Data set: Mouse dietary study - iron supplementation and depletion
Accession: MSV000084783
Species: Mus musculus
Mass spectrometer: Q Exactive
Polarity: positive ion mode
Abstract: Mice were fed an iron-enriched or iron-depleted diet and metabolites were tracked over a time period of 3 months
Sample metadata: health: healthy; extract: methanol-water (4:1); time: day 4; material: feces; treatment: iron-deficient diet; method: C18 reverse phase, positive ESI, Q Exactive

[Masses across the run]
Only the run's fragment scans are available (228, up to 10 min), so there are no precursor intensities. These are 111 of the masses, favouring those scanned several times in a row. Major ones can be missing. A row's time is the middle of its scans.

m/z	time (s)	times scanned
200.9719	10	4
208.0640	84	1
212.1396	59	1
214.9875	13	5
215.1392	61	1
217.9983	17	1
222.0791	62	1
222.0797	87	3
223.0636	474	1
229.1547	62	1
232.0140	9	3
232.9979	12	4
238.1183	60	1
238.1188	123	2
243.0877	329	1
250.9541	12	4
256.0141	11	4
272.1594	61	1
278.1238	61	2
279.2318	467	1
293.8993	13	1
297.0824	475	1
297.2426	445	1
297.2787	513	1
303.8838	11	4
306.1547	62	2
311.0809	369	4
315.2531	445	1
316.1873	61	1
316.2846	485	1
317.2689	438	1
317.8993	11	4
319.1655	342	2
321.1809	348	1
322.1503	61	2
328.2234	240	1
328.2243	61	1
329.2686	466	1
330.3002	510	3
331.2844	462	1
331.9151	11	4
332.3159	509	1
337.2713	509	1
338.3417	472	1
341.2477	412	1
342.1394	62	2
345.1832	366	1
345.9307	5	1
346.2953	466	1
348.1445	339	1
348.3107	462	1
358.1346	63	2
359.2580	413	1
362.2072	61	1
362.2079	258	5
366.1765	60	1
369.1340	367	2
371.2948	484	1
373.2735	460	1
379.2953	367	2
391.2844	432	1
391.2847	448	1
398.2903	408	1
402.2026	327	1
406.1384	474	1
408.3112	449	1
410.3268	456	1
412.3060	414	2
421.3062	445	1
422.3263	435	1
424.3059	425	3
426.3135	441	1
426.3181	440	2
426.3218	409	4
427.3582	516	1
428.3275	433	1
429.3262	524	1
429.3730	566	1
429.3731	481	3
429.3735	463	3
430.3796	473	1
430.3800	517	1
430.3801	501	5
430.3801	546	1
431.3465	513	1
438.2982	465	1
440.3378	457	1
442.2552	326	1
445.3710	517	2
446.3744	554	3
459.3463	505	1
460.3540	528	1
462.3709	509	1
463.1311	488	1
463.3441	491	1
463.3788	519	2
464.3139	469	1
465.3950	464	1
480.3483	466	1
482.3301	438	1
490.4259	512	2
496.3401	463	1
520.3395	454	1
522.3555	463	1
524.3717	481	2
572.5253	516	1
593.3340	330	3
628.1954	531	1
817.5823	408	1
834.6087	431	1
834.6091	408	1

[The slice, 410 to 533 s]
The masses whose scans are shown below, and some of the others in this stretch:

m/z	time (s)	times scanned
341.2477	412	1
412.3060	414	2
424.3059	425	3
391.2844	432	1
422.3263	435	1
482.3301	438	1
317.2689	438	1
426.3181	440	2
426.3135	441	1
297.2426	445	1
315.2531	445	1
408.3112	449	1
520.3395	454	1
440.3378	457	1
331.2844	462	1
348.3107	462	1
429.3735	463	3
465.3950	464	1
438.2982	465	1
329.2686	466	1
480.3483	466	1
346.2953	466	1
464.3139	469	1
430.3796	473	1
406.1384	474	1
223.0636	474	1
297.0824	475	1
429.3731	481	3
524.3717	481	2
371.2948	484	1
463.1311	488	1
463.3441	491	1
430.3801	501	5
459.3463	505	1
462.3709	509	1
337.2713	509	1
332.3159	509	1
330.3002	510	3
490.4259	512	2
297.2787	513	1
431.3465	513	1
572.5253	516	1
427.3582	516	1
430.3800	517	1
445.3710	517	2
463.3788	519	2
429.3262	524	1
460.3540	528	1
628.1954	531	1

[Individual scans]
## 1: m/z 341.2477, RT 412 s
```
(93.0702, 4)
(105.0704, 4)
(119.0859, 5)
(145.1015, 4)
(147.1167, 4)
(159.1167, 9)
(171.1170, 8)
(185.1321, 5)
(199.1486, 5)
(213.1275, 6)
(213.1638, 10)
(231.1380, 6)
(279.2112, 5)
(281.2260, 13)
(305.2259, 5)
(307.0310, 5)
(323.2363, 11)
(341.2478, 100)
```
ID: C23H33O2+; most likely C23H36O4 as [M+H-2H2O]+. No structure assigned. Likely class: Steroids and steroid derivatives.
Peaks:
- 341.2478 = C23H33O2+ (precursor)
- 279.2112 = C21H27+ (C2H6O2 lost)
- 231.1380 = C15H19O2+
- 213.1638 = C16H21+
- 213.1275 = C15H17O+
- 199.1486 = C15H19+
- 171.1170 = C13H15+
- 159.1167 = C12H15+
- 147.1167 = C11H15+
- 145.1015 = C11H13+
- 119.0859 = C9H11+
- 105.0704 = C8H9+
- 93.0702 = C7H9+
Candidates for C23H36O4 [M+H-2H2O]+, with the chance of each:
- CC(CC(=O)O)C1CCC2C3C=CC4CC(O)CCC4(C)C3CC(O)C12C, p=0.08
- CC(CC(=O)O)C1C=CC2C3C(O)CC4CC(O)CCC4(C)C3CCC12C (in silico), p=0.03
- none of these, p=0.89

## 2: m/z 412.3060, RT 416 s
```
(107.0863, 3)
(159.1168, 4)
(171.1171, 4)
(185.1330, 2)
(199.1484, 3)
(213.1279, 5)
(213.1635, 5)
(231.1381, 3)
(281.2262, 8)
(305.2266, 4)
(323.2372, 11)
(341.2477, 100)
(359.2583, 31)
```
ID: [M+NH4]+ of C23H38O5; best candidate, uncertain: Norcholic acid, CC(CC(=O)O)C1CCC2C3C(O)CC4CC(O)CCC4(C)C3CC(O)C12C. Likely class: Steroids and steroid derivatives.
Peaks:
- 359.2583 = C23H35O3+ (2 H2O + NH3 lost)
- 341.2477 = C23H33O2+
- 323.2372 = C23H31O+
- 213.1279 = C15H17O+
- 159.1168 = C12H15+
Candidates for C23H38O5 [M+NH4]+, with the chance of each:
- Norcholic acid, CC(CC(=O)O)C1CCC2C3C(O)CC4CC(O)CCC4(C)C3CC(O)C12C, p=0.53
- CC(CCC(=O)O)C1CCC2C1C(O)CC1C2C(O)CC2CC(O)CCC21C, p=0.08
- CC(CCC(=O)O)C1CCC2C3C(O)CC4CC(O)CCC4C3CC(O)C12C, p=0.05
- Noravicholic acid, CC(CC(=O)O)C1C(O)CC2C3C(O)CC4CC(O)CCC4(C)C3CCC21C, p=0.04
- CC(CCC(=O)O)C1C(O)CC2C1CCC1C2C(O)CC2CC(O)CCC21C, p=0.04
- none of these, p=0.26

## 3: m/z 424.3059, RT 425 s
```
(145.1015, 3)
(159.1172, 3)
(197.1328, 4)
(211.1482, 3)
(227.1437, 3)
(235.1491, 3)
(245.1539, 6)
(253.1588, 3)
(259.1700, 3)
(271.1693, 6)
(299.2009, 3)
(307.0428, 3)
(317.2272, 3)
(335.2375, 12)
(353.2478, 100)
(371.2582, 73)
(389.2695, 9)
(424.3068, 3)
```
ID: [M+NH4]+ of C24H38O5; best candidate, uncertain: 7-Ketodeoxycholic acid, CC(CCC(=O)O)C1CCC2C3C(=O)CC4CC(O)CCC4(C)C3CC(O)C12C. Likely class: Steroids and steroid derivatives.
Peaks:
- 424.3068 = C24H42NO5+ (precursor)
- 389.2695 = C24H37O4+ (H2O + NH3 lost)
- 371.2582 = C24H35O3+ (2 H2O + NH3 lost)
- 353.2478 = C24H33O2+
- 335.2375 = C24H31O+
- 197.1328 = C15H17+
Candidates for C24H38O5 [M+NH4]+, with the chance of each:
- 7-Ketodeoxycholic acid, CC(CCC(=O)O)C1CCC2C3C(=O)CC4CC(O)CCC4(C)C3CC(O)C12C, p=0.63
- none of these, p=0.37

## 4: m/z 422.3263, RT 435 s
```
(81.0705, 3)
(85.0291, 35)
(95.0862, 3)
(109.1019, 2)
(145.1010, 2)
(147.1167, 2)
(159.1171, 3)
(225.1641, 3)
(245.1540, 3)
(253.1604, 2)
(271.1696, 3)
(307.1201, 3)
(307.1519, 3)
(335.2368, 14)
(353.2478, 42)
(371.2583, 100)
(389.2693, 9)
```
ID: Tentative composition C25H44NO4+. Some main peaks are unassigned, so the spectrum may be mixed.

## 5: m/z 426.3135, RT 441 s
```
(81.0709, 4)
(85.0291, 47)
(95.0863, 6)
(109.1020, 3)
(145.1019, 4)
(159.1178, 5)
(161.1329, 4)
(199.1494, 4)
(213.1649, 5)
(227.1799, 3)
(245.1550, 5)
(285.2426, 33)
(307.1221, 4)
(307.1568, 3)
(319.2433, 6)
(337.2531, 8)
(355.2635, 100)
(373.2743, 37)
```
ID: Tentative formulas, best first: C24H45NO3P+ 0.10. Fragments with one fitting formula: 95.0863 C7H11+, 85.0291 C4H5O2+.

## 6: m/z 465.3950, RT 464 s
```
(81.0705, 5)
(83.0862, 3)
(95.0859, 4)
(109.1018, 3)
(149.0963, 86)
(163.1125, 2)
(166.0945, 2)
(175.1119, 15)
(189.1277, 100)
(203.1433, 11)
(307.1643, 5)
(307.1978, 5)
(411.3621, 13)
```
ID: C29H53O4+; most likely C29H52O4 as [M+H]+. No structure assigned.
Peaks:
- 411.3621 = C29H47O+ (3 H2O lost)
- 203.1433 = C14H19O+
- 189.1277 = C13H17O+
- 175.1119 = C12H15O+
- 149.0963 = C10H13O+
- 81.0705 = C6H9+

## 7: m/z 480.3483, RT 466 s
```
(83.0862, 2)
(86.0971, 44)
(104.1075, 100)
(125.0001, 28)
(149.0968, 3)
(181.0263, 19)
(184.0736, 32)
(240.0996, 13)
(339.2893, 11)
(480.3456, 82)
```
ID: Fragments with one fitting formula: 104.1075 C5H14NO+, 86.0971 C5H12N+. Commonly read as 104.1075 (choline), though other structures fit.

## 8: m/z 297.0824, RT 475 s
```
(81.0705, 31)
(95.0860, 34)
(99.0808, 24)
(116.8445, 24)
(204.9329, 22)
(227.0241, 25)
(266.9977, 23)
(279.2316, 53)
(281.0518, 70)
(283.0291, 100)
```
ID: Reads as metal adduct ion.

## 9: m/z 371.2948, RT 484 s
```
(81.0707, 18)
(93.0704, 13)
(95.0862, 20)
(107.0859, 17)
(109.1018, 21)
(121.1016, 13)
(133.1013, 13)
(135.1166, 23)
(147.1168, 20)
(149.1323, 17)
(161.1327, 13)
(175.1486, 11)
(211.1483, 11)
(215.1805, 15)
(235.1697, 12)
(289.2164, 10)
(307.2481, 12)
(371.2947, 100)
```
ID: Likely Methyl Deoxycholate, COC(=O)CCC(C)C1CCC2C3CCC4CC(O)CCC4(C)C3CC(O)C12C or a close isomer (C25H42O4, [M+H-2H2O]+). Likely class: Steroids and steroid derivatives.
Peaks:
- 371.2947 = C25H39O2+ (precursor)
- 289.2164 = C19H29O2+ (C6H10 lost)
- 235.1697 = C15H23O2+
- 215.1805 = C16H23+
- 211.1483 = C16H19+
- 175.1486 = C13H19+
- 161.1327 = C12H17+
- 149.1323 = C11H17+
- 147.1168 = C11H15+
- 135.1166 = C10H15+
- 133.1013 = C10H13+
- 121.1016 = C9H13+
- 109.1018 = C8H13+
- 107.0859 = C8H11+
- 95.0862 = C7H11+
- 93.0704 = C7H9+
- 81.0707 = C6H9+
Candidates, with the chance of each:
- Methyl Deoxycholate, COC(=O)CCC(C)C1CCC2C3CCC4CC(O)CCC4(C)C3CC(O)C12C as [M+H-2H2O]+, p=0.48
- COC(=O)CCC(C)C1CCC2C3C(O)CC4CC(O)CCC4(C)C3CCC12C as [M+H-2H2O]+, p=0.06
- COC(=O)CCC(C)C1CCC2C3CCC4C=CCCC4(C)C3CC(O)C12C as [M+H-H2O]+, p=0.05
- COC(=O)CCC(C)C1CCC2C3CCC4CC(O)CCC4(C)C3C(O)CC12C as [M+H-2H2O]+, p=0.05
- CC(CCC(=O)O)C1(C)CCC2C3C(O)CC4CC(O)CCC4(C)C3CCC21C as [M+H-2H2O]+, p=0.03
- none of these, p=0.33

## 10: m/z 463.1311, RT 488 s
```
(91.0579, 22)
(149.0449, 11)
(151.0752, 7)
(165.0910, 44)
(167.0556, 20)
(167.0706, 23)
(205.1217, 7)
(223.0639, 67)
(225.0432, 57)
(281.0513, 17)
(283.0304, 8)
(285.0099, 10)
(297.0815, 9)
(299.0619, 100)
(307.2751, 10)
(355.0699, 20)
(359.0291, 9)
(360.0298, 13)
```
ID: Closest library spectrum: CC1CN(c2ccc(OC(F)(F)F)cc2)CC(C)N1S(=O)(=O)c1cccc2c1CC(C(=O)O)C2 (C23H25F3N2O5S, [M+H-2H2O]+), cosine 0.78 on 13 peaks; too weak to name it. Fragments with one fitting formula: 149.0449 C5H9O5+.

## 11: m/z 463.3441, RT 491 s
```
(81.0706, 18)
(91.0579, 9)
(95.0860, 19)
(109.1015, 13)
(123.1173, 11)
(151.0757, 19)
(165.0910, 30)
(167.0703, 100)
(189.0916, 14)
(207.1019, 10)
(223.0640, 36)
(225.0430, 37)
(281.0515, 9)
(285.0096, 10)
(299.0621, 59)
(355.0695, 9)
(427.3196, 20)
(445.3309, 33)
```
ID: Tentative composition C28H47O5+. A better scan would help confirm this.
Peaks:
- 207.1019 = C12H15O3+
- 189.0916 = C12H13O2+
- 167.0703 = C9H11O3+
- 165.0910 = C10H13O2+
- 151.0757 = C9H11O2+
- 123.1173 = C9H15+
- 109.1015 = C8H13+
- 95.0860 = C7H11+
- 81.0706 = C6H9+

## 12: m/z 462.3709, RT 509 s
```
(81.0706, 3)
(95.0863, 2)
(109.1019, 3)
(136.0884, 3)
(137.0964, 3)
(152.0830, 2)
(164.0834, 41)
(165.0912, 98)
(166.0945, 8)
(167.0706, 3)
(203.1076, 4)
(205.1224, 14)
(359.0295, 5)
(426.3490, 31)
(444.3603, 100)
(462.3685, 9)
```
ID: Tentative formulas, best first: C25H53NO4P+ 0.62; C27H48N3O3+ 0.35. Top candidate: [M+H]+ of C25H52NO4P.

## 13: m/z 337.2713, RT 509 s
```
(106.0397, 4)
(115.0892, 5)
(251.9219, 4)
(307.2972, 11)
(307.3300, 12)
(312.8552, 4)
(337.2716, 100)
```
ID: Ion formula C19H38NaO3+; adduct and structure open. This ion alone may not settle the call.

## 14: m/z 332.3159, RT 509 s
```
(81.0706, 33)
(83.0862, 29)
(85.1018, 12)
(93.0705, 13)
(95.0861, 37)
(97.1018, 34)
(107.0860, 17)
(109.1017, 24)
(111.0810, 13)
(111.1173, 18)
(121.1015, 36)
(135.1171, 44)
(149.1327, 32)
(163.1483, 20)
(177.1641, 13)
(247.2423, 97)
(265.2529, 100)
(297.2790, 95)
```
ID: C19H42NO3+; most likely C19H38O3 as [M+NH4]+. No structure assigned. Likely class: Fatty Acyls.
Peaks:
- 297.2790 = C19H37O2+ (H2O + NH3 lost)
- 265.2529 = C18H33O+
- 247.2423 = C18H31+
- 177.1641 = C13H21+
- 163.1483 = C12H19+
- 149.1327 = C11H17+
- 135.1171 = C10H15+
- 121.1015 = C9H13+
- 111.1173 = C8H15+
- 111.0810 = C7H11O+
- 109.1017 = C8H13+
- 107.0860 = C8H11+
- 97.1018 = C7H13+
- 95.0861 = C7H11+
- 93.0705 = C7H9+
- 85.1018 = C6H13+
- 83.0862 = C6H11+
- 81.0706 = C6H9+
Candidates for C19H38O3 [M+NH4]+, with the chance of each:
- Methyl 12-hydroxyoctadecanoate, CCCCCCC(O)CCCCCCCCCCC(=O)OC, p=0.14
- methyl 10-hydroxyoctadecanoate, CCCCCCCCC(O)CCCCCCCCC(=O)OC, p=0.10
- methyl (9R)-9-hydroxyoctadecanoate, CCCCCCCCCC(O)CCCCCCCC(=O)OC, p=0.08
- methyl 11-hydroxyoctadecanoate, CCCCCCCC(O)CCCCCCCCCC(=O)OC, p=0.07
- methyl 13-hydroxyoctadecanoate, CCCCCC(O)CCCCCCCCCCCC(=O)OC, p=0.03
- none of these, p=0.58

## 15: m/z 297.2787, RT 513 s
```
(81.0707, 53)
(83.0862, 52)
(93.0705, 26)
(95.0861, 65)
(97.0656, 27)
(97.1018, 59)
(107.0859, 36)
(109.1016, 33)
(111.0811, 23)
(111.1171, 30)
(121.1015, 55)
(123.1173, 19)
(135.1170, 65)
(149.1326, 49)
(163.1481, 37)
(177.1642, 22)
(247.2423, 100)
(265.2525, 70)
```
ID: Elutes with scan 14, and the two masses fit one molecule, C19H38O3, as [M+NH4]+ there and [M+H-H2O]+ here. The ion is then C19H37O2+.
Peaks:
- 247.2423 = C18H31+
- 163.1481 = C12H19+
- 149.1326 = C11H17+
- 135.1170 = C10H15+
- 123.1173 = C9H15+
- 121.1015 = C9H13+
- 111.1171 = C8H15+
- 111.0811 = C7H11O+
- 109.1016 = C8H13+
- 107.0859 = C8H11+
- 97.1018 = C7H13+
- 97.0656 = C6H9O+
- 95.0861 = C7H11+
- 93.0705 = C7H9+
- 83.0862 = C6H11+
- 81.0707 = C6H9+

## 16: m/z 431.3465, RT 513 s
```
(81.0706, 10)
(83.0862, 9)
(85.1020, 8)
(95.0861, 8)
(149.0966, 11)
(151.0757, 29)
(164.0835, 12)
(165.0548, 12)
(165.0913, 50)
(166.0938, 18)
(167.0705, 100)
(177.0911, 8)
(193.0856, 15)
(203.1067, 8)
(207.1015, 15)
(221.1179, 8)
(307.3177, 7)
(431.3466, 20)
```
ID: Fragments with one fitting formula: 149.0966 C10H13O+, 95.0861 C7H11+, 85.1020 C6H13+, 83.0862 C6H11+, 81.0706 C6H9+.

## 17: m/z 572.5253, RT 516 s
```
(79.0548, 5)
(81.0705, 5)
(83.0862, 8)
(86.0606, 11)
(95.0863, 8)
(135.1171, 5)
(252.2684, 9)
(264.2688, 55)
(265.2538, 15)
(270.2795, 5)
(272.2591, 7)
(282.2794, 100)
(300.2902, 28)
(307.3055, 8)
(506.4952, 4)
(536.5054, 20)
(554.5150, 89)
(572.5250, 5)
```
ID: Tentatively the lipid Cer 34:0;O4 (C34H69NO5, [M+H]+).
Peaks:
- 572.5250 = C34H70NO5+ (precursor)
- 554.5150 = C34H68NO4+ (H2O lost)
- 536.5054 = C34H66NO3+ (2 H2O lost)
- 506.4952 = C33H64NO2+
- 300.2902 = C18H38NO2+
- 282.2794 = C18H36NO+
- 272.2591 = C16H34NO2+
- 270.2795 = C17H36NO+
- 265.2538 = C18H33O+
- 264.2688 = C18H34N+
- 135.1171 = C10H15+
- 95.0863 = C7H11+
- 86.0606 = C4H8NO+
- 83.0862 = C6H11+
- 81.0705 = C6H9+
- 79.0548 = C6H7+

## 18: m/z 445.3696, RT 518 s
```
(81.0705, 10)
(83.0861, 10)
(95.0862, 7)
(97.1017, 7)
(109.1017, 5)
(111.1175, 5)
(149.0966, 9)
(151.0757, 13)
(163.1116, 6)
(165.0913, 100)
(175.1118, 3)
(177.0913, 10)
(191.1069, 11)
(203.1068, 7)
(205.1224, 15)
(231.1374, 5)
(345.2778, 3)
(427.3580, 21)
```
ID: Tentative composition C29H49O3+. A better scan would help confirm this.
Peaks:
- 427.3580 = C29H47O2+ (H2O lost)
- 205.1224 = C13H17O2+
- 203.1068 = C13H15O2+
- 191.1069 = C12H15O2+
- 177.0913 = C11H13O2+
- 165.0913 = C10H13O2+
- 163.1116 = C11H15O+
- 151.0757 = C9H11O2+
- 149.0966 = C10H13O+
- 111.1175 = C8H15+
- 109.1017 = C8H13+
- 97.1017 = C7H13+
- 95.0862 = C7H11+
- 83.0861 = C6H11+
- 81.0705 = C6H9+
Candidates for C29H48O3 [M+H]+, with the chance of each:
- Cc1c(C)c2c(c(C)c1O)CC(=O)C(C)(CCCC(C)CCCC(C)CCCC(C)C)O2, p=0.07
- Cc1c(C)c2c(c(C)c1O)CCC(C)(CCCC(C)CCCC(C)CCCC1(C)CO1)O2 (in silico), p=0.05
- none of these, p=0.88

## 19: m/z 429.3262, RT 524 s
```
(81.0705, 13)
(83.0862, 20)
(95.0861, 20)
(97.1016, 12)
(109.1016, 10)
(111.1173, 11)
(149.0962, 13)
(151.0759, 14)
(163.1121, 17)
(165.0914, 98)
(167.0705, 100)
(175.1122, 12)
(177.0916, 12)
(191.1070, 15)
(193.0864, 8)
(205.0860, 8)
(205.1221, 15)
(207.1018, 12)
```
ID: Fragments with one fitting formula: 163.1121 C11H15O+, 149.0962 C10H13O+, 111.1173 C8H15+, 109.1016 C8H13+, 97.1016 C7H13+, 95.0861 C7H11+, 83.0862 C6H11+, 81.0705 C6H9+.

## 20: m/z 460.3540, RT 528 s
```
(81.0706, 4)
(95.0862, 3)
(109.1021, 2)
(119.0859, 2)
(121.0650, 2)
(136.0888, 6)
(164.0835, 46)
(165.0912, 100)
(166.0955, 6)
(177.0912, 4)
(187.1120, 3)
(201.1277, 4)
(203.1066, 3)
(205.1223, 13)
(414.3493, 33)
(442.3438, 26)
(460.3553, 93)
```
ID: Tentative formulas, best first: C27H46N3O3+ 0.87. Top candidate: [M+H]+ of C27H45N3O3. If C27H46N3O3+: assigned ions: 442.3438 C27H44N3O2+, 414.3493 C26H44N3O+, 205.1223 C13H17O2+, 201.1277 C14H17O+, 177.0912 C11H13O2+, 165.0912 C10H13O2+, 81.0706 C6H9+. Losses from the precursor: H2O to 442.3438, CH2O2 to 414.3493.

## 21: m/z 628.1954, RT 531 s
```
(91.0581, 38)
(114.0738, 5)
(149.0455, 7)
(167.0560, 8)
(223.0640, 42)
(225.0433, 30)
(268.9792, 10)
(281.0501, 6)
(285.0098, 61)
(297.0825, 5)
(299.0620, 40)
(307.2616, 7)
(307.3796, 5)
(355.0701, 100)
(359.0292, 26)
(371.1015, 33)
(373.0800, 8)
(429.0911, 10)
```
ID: Reads as siloxane background ion.

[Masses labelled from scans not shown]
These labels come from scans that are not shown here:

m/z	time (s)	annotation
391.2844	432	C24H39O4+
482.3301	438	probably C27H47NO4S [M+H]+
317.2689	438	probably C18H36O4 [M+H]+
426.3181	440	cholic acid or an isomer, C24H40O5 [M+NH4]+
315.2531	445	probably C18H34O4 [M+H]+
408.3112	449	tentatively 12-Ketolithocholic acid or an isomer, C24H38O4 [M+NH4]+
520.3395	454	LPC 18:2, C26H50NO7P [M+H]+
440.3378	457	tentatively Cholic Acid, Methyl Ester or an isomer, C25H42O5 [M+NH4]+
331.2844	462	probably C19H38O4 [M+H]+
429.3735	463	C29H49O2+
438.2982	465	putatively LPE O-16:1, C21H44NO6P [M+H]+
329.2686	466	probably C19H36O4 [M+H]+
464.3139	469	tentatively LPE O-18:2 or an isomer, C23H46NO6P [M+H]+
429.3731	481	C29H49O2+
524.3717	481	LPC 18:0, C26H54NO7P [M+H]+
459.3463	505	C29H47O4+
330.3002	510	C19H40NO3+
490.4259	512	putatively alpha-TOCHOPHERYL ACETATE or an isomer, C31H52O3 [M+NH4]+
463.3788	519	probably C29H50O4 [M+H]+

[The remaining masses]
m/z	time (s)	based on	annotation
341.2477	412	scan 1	probably C23H36O4 [M+H-2H2O]+
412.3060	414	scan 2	tentatively Norcholic acid, C23H38O5 [M+NH4]+
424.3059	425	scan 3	tentatively 7-Ketodeoxycholic acid, C24H38O5 [M+NH4]+
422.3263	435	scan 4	tentatively C25H44NO4+ (the spectrum may be mixed)
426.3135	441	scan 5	unknown
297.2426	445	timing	probably [M+H-H2O]+ of the molecule that gives 315.2531 (C18H34O4)
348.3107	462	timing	probably [M+NH4]+ of the molecule that gives 331.2844 (C19H38O4)
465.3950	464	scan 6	probably C29H52O4 [M+H]+
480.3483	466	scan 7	unknown
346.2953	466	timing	probably [M+NH4]+ of the molecule that gives 329.2686 (C19H36O4)
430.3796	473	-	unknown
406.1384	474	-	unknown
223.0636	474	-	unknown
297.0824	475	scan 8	probably a metal adduct ion
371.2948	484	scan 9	likely Methyl Deoxycholate or an isomer, C25H42O4 [M+H-2H2O]+
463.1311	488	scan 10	unknown
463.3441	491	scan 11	tentatively C28H47O5+
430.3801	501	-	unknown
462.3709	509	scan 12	unknown
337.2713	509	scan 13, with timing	probably [M+Na]+ of the molecule that gives 332.3159 (C19H38O3)
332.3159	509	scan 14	probably C19H38O3 [M+NH4]+
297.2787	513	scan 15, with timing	probably [M+H-H2O]+ of the molecule that gives 332.3159 (C19H38O3)
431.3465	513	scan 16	unknown
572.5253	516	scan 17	tentatively Cer 34:0;O4, C34H69NO5 [M+H]+
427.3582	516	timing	probably [M+H-2H2O]+ of the molecule that gives 463.3788 (C29H50O4)
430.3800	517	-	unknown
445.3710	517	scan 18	tentatively C29H49O3+
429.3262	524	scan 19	unknown
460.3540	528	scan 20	unknown
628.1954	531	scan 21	probably a siloxane background ion

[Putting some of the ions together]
- At 445 s, 2 masses probably come from one molecule, C18H34O4: 315.2531 [M+H]+ and 297.2426 [M+H-H2O]+.
- At 462 s, 2 masses probably come from one molecule, C19H38O4: 331.2844 [M+H]+ and 348.3107 [M+NH4]+.
- At 466 s, 2 masses probably come from one molecule, C19H36O4: 329.2686 [M+H]+ and 346.2953 [M+NH4]+.
- At 509 s, 3 masses probably come from one molecule, C19H38O3: 332.3159 [M+NH4]+, 337.2713 [M+Na]+ and 297.2787 [M+H-H2O]+.
- At 519 s, 2 masses probably come from one molecule, C29H50O4: 463.3788 [M+H]+ and 427.3582 [M+H-2H2O]+.